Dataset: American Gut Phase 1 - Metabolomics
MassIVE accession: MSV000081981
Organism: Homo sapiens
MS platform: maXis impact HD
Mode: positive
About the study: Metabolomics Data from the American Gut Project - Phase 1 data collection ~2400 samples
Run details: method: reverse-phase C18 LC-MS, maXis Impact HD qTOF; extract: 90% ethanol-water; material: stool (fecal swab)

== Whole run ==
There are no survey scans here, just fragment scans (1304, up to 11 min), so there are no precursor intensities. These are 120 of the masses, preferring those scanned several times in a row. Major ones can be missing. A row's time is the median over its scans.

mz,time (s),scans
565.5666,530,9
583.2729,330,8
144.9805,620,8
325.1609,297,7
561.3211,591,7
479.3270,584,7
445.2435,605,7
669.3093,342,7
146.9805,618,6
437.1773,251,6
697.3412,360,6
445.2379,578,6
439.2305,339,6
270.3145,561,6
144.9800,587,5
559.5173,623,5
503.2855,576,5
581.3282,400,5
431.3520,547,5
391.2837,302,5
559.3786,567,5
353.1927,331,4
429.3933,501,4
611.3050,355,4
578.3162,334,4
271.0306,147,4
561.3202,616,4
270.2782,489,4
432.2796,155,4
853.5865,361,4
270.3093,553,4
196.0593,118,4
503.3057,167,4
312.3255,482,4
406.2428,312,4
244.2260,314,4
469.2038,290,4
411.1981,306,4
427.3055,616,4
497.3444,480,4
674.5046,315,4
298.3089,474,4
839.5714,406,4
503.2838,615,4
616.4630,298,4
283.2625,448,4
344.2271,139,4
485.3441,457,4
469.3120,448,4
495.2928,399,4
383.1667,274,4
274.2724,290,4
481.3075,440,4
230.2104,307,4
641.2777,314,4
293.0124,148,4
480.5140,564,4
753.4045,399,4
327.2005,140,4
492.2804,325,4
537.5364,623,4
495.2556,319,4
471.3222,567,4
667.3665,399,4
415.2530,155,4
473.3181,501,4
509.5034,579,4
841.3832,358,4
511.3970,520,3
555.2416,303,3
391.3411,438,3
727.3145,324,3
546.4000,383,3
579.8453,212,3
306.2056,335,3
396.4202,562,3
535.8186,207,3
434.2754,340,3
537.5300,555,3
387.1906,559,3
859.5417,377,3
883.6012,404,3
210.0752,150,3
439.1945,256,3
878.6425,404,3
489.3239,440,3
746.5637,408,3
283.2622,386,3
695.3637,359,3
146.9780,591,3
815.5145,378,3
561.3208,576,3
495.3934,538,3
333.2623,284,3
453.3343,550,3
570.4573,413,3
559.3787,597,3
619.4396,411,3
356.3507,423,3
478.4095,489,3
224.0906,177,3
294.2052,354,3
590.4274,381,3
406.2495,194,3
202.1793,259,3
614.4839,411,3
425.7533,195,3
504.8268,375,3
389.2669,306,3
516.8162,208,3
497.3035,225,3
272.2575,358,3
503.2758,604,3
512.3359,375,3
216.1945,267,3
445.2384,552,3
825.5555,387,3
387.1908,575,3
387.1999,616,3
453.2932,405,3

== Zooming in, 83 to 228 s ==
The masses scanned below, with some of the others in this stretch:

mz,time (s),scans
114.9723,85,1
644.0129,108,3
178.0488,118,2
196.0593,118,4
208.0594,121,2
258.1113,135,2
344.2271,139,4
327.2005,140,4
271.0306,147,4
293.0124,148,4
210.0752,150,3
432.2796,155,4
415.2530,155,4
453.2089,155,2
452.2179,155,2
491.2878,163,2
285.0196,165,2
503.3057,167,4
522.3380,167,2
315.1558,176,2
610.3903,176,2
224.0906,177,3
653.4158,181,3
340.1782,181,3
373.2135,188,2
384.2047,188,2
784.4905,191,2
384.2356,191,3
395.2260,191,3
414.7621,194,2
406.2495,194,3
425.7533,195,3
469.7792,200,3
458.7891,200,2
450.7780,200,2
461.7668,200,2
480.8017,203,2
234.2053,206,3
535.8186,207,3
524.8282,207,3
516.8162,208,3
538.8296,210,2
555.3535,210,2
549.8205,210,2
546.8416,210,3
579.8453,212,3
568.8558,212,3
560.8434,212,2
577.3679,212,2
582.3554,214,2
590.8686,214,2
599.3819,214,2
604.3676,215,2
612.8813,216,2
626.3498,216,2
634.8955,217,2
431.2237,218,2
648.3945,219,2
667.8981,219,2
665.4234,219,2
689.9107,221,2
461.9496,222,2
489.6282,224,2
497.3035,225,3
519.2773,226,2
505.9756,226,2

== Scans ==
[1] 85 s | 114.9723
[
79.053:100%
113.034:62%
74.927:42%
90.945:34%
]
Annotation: Likely inorganic or metal-containing ion. A better scan would help confirm this.

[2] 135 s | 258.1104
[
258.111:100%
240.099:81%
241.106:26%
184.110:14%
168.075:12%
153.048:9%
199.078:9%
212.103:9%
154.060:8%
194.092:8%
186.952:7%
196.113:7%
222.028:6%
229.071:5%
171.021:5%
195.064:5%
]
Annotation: C13H17NNaO3+; most likely C13H17NO3 as [M+Na]+. No structure assigned. Likely class: Carboxylic acids and derivatives. Another ion of the same compound would help confirm this.
Peak assignments:
184.110: C11H15NNa+ loss of C2H2O3
240.099: C13H15NNaO2+ loss of H2O
241.106: C13H16NNaO2+•
258.111: C13H17NNaO3+ precursor

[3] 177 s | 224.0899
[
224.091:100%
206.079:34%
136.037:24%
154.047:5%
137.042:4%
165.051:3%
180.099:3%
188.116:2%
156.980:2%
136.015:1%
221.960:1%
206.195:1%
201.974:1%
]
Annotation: Losses from the precursor: H2O to 206.079. Tentative formulas, best first: C9H15NNaO4+ 0.09. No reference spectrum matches.

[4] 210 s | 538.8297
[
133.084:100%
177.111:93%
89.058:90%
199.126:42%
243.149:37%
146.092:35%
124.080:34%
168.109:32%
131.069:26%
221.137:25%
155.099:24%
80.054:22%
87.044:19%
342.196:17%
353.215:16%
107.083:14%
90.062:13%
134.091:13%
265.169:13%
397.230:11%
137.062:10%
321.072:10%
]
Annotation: Fragments with one fitting formula: 87.044 C4H7O2+. Formula: undetermined. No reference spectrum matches.

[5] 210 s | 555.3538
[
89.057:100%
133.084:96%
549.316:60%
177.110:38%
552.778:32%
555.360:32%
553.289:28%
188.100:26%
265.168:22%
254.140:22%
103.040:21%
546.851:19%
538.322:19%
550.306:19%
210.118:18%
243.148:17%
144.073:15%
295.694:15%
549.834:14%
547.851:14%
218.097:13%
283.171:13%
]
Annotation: Best ion formula, uncertain: C30H51O9+. A better scan would help confirm this. Much of the strong signal is not assigned to this ion.

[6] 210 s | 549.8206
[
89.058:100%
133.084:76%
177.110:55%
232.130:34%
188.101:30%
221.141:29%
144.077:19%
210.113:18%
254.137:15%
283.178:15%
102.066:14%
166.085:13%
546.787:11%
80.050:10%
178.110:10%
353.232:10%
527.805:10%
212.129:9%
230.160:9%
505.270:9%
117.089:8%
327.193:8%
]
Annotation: Fragments with one fitting formula: 102.066 C3H8N3O+, 80.050 C5H6N+. Formula: undetermined. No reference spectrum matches.

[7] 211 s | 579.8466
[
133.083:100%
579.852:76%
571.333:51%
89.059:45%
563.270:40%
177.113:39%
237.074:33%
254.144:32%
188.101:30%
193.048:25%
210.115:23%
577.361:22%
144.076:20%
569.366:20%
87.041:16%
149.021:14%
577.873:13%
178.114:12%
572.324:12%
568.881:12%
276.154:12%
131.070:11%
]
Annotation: Fragments with one fitting formula: 144.076 C5H10N3O2+, 89.059 C4H9O2+. Often a marker: 89.059 (polyethylene glycol unit); isomers are possible. Formula: undetermined. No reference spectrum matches.

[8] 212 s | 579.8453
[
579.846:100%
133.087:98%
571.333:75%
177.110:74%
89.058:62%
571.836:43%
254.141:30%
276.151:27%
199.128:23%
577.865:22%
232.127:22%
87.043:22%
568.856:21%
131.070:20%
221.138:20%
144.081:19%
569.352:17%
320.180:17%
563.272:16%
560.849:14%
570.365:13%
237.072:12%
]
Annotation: Fragments with one fitting formula: 144.081 C10H10N+, 131.070 C6H11O3+, 87.043 C4H7O2+. Formula: undetermined. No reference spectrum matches.

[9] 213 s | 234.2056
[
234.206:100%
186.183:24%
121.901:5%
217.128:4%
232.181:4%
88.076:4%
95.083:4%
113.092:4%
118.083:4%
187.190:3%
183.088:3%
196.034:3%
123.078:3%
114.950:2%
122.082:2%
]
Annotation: Composition C12H28NO3+; not identified further. A better scan would help confirm this.

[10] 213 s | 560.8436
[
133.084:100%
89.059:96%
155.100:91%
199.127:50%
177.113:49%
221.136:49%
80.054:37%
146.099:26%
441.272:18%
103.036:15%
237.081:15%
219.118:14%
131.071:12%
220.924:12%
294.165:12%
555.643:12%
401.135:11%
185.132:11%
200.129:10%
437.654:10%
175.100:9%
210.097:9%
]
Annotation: Fragments with one fitting formula: 89.059 C4H9O2+. Often a marker: 89.059 (polyethylene glycol unit); isomers are possible. Formula: undetermined. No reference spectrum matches.

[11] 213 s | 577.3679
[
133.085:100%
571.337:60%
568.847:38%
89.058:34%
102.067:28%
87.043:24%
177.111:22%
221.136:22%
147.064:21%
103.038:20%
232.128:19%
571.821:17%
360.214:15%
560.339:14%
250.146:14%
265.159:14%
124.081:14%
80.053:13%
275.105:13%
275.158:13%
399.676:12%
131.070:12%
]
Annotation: Losses from the precursor: NH3 to 560.339. Fragments with one fitting formula: 131.070 C6H11O3+, 103.038 C4H7O3+. Formula: undetermined. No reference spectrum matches.

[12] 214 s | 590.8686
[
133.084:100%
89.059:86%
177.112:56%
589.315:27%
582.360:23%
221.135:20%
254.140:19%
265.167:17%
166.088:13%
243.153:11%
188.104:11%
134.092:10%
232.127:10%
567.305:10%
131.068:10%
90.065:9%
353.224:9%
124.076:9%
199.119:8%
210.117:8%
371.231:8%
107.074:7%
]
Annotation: Fragments with one fitting formula: 124.076 C7H10NO+, 89.059 C4H9O2+. Often a marker: 89.059 (polyethylene glycol unit); isomers are possible. Formula: undetermined. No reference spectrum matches.

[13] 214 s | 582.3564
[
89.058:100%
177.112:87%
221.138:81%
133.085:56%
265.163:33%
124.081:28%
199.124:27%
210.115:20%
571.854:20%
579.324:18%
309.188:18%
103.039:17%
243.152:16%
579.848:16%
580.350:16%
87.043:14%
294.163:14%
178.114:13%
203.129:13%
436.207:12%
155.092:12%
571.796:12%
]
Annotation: Fragments with one fitting formula: 103.039 C4H7O3+, 87.043 C4H7O2+. Formula: undetermined. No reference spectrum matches.

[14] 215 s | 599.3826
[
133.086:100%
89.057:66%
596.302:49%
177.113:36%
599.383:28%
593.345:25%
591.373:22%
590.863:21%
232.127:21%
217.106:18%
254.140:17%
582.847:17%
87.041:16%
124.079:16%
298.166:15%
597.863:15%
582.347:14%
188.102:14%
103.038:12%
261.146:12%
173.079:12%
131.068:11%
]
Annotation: Fragments with one fitting formula: 133.086 C6H13O3+, 103.038 C4H7O3+. Often a marker: 133.086 (polyethylene glycol unit); isomers are possible. Formula: undetermined. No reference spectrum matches.

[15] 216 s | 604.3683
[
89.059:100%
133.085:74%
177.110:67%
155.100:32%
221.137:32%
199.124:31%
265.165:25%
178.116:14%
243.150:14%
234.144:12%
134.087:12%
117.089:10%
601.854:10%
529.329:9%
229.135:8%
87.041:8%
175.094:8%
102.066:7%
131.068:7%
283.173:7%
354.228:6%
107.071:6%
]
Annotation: Best ion formula, uncertain: C30H54NO11+. A better scan would help confirm this.
Peak assignments:
89.059: C4H9O2+
133.085: C6H13O3+
221.137: C10H21O5+
265.165: C12H25O6+
354.228: C19H32NO5+

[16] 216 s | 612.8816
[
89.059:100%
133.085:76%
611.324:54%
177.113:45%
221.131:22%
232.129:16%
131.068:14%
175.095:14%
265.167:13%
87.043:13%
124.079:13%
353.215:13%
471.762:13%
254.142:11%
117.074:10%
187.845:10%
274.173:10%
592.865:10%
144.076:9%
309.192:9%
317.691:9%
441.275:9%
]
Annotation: Fragments with one fitting formula: 144.076 C5H10N3O2+, 89.059 C4H9O2+, 87.043 C4H7O2+. Often a marker: 89.059 (polyethylene glycol unit); isomers are possible. Formula: undetermined. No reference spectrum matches.

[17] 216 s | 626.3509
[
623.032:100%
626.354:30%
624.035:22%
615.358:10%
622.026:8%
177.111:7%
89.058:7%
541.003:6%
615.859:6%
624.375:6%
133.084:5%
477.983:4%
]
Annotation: Best ion formula, uncertain: C30H53NNaO11+. Another ion of the same compound would help confirm this. Much of the strong signal is not assigned to this ion.

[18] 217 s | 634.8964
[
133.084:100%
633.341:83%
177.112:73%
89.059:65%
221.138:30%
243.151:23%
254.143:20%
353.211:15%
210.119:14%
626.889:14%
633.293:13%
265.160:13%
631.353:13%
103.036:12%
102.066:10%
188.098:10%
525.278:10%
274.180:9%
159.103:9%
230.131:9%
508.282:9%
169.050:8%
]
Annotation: Fragments with one fitting formula: 102.066 C3H8N3O+, 89.059 C4H9O2+. Often a marker: 89.059 (polyethylene glycol unit); isomers are possible. Formula: undetermined. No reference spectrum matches.

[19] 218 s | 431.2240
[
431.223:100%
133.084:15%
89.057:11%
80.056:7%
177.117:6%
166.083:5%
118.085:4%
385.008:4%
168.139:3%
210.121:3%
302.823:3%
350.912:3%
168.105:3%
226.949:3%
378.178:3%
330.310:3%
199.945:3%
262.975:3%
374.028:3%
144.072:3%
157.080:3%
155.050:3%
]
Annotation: Best ion formula, uncertain: C19H36NaO9+. Another ion of the same compound would help confirm this.

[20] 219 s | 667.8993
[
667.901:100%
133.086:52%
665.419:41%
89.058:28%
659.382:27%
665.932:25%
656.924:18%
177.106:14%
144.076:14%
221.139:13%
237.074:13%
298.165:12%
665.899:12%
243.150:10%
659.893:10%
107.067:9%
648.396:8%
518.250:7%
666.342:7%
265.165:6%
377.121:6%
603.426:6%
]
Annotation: Fragments with one fitting formula: 144.076 C5H10N3O2+, 133.086 C6H13O3+. Often a marker: 133.086 (polyethylene glycol unit); isomers are possible. Formula: undetermined. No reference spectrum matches.

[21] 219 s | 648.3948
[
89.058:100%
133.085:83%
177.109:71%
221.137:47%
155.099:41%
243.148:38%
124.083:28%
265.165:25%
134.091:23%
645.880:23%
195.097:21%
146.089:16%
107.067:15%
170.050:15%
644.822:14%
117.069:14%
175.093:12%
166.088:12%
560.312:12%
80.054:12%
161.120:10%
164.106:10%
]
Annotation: Best ion formula, uncertain: C32H58NO12+. A better scan would help confirm this.

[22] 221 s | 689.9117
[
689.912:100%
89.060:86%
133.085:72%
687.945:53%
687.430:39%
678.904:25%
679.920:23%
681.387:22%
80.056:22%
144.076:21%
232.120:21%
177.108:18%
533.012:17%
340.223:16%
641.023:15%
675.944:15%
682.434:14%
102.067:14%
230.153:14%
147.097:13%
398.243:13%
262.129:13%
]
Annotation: Fragments with one fitting formula: 144.076 C5H10N3O2+, 89.060 C4H9O2+. Often a marker: 89.060 (polyethylene glycol unit); isomers are possible. Formula: undetermined. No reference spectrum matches.

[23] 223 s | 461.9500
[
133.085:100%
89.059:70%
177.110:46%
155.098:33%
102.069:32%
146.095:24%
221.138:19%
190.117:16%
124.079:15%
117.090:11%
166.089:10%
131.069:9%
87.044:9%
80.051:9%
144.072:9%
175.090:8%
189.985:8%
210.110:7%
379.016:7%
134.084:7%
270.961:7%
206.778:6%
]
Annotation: Fragments with one fitting formula: 89.059 C4H9O2+, 87.044 C4H7O2+. Often a marker: 89.059 (polyethylene glycol unit); isomers are possible. Formula: undetermined. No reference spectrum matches.

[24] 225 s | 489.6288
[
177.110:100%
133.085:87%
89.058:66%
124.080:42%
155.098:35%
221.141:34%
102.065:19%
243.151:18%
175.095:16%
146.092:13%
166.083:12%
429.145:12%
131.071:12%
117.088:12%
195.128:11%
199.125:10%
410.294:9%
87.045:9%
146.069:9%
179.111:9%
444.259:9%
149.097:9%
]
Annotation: Fragments with one fitting formula: 149.097 C10H13O+, 146.092 C5H12N3O2+, 131.071 C6H11O3+, 87.045 C4H7O2+. Formula: undetermined. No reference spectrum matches.

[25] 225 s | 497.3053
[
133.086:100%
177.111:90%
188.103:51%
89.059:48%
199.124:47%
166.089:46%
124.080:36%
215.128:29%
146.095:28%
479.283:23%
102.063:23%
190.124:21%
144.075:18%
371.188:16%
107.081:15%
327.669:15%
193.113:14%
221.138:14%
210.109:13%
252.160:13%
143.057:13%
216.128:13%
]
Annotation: Fragments with one fitting formula: 107.081 C3H11N2O2+, 89.059 C4H9O2+. Often a marker: 89.059 (polyethylene glycol unit); isomers are possible. Formula: undetermined. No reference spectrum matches.

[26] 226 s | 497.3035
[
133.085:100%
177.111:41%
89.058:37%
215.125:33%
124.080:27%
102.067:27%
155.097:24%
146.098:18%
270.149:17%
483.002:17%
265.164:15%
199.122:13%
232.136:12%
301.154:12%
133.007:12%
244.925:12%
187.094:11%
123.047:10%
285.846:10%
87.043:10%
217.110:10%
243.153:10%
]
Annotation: Fragments with one fitting formula: 87.043 C4H7O2+. Formula: undetermined. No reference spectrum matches.

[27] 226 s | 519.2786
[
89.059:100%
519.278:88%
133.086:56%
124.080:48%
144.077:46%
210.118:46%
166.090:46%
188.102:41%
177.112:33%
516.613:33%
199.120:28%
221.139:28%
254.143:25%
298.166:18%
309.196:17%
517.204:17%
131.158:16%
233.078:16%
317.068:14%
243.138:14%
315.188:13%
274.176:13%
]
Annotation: Best ion formula, uncertain: C25H43O11+. A better scan would help confirm this.

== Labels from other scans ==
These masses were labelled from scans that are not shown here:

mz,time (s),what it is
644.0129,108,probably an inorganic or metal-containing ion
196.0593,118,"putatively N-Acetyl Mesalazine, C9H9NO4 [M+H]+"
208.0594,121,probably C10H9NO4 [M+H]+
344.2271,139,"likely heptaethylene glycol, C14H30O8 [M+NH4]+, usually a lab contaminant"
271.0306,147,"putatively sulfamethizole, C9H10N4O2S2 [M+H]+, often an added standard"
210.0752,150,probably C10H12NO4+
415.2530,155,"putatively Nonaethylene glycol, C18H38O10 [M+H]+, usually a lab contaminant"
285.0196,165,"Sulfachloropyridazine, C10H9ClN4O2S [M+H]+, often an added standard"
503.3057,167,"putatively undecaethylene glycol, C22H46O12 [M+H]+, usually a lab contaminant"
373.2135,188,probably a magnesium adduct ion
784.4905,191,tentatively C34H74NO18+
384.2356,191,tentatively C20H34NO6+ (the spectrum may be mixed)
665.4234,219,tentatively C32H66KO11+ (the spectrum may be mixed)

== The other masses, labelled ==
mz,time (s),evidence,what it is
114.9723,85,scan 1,probably an inorganic or metal-containing ion
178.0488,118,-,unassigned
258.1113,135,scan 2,probably C13H17NO3 [M+Na]+
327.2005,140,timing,"probably [M+H]+ of the molecule that gives 344.2271 (likely heptaethylene glycol), usually a lab contaminant"
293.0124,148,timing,"probably [M+Na]+ of the molecule that gives 271.0306 (putatively sulfamethizole), often an added standard"
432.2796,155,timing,"probably [M+NH4]+ of the molecule that gives 415.2530 (putatively Nonaethylene glycol), usually a lab contaminant"
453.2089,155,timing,"probably [M+K]+ of the molecule that gives 415.2530 (putatively Nonaethylene glycol), usually a lab contaminant"
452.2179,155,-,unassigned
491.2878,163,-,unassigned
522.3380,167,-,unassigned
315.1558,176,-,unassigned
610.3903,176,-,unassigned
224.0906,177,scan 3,unassigned
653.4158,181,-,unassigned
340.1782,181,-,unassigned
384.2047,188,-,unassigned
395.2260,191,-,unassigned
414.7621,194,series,"probably a PEG-type polymer or detergent, one of a series 44.026 Da apart in neutral mass"
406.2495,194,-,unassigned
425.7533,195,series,"probably a PEG-type polymer or detergent, one of a series 44.026 Da apart in neutral mass"
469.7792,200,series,"probably a PEG-type polymer or detergent, one of a series 44.026 Da apart in neutral mass"
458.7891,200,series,"probably a PEG-type polymer or detergent, one of a series 44.026 Da apart in neutral mass"
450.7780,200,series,"probably a PEG-type polymer or detergent, one of a series 44.026 Da apart in neutral mass"
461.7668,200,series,"probably a PEG-type polymer or detergent, one of a series 44.026 Da apart in neutral mass"
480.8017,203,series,"probably a PEG-type polymer or detergent, one of a series 44.026 Da apart in neutral mass"
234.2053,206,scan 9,probably C12H28NO3+
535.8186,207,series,"probably a PEG-type polymer or detergent, one of a series 44.026 Da apart in neutral mass"
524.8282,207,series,"probably a PEG-type polymer or detergent, one of a series 44.026 Da apart in neutral mass"
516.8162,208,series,"probably a PEG-type polymer or detergent, one of a series 44.026 Da apart in neutral mass"
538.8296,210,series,"probably a PEG-type polymer or detergent, one of a series 44.026 Da apart in neutral mass"
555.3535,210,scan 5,"tentatively C30H51O9+ (the spectrum may be mixed), in a PEG-type series, so probably a contaminant"
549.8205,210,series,"probably a PEG-type polymer or detergent, one of a series 44.026 Da apart in neutral mass"
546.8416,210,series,"probably a PEG-type polymer or detergent, one of a series 44.026 Da apart in neutral mass"
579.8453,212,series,"probably a PEG-type polymer or detergent, one of a series 44.026 Da apart in neutral mass"
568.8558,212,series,"probably a PEG-type polymer or detergent, one of a series 44.026 Da apart in neutral mass"
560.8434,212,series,"probably a PEG-type polymer or detergent, one of a series 44.026 Da apart in neutral mass"
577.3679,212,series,"probably a PEG-type polymer or detergent, one of a series 44.026 Da apart in neutral mass"
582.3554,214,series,"probably a PEG-type polymer or detergent, one of a series 44.026 Da apart in neutral mass"
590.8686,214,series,"probably a PEG-type polymer or detergent, one of a series 44.026 Da apart in neutral mass"
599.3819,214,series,"probably a PEG-type polymer or detergent, one of a series 44.026 Da apart in neutral mass"
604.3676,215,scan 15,"tentatively C30H54NO11+, in a PEG-type series, so probably a contaminant"
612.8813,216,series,"probably a PEG-type polymer or detergent, one of a series 44.026 Da apart in neutral mass"
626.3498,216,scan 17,tentatively C30H53NNaO11+ (the spectrum may be mixed)
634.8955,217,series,"probably a PEG-type polymer or detergent, one of a series 44.026 Da apart in neutral mass"
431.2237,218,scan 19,"tentatively C19H36NaO9+, in a PEG-type series, so probably a contaminant"
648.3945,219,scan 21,"tentatively C32H58NO12+, in a PEG-type series, so probably a contaminant"
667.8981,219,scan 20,unassigned
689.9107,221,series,"probably a PEG-type polymer or detergent, one of a series 44.026 Da apart in neutral mass"
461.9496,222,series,"probably a PEG-type polymer or detergent, one of a series 44.026 Da apart in neutral mass"
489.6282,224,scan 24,unassigned
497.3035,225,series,"probably a PEG-type polymer or detergent, one of a series 44.026 Da apart in neutral mass"
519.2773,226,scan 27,"tentatively C25H43O11+, in a PEG-type series, so probably a contaminant"
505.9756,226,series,"probably a PEG-type polymer or detergent, one of a series 44.026 Da apart in neutral mass"

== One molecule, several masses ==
- At 139 s, 2 masses probably come from one molecule, likely heptaethylene glycol (C14H30O8), usually a lab contaminant: 344.2271 [M+NH4]+ and 327.2005 [M+H]+.
- At 147 s, 2 masses probably come from one molecule, putatively sulfamethizole (C9H10N4O2S2), often an added standard: 271.0306 [M+H]+ and 293.0124 [M+Na]+.
- At 155 s, 3 masses probably come from one molecule, putatively Nonaethylene glycol (C18H38O10), usually a lab contaminant: 415.2530 [M+H]+, 432.2796 [M+NH4]+ and 453.2089 [M+K]+.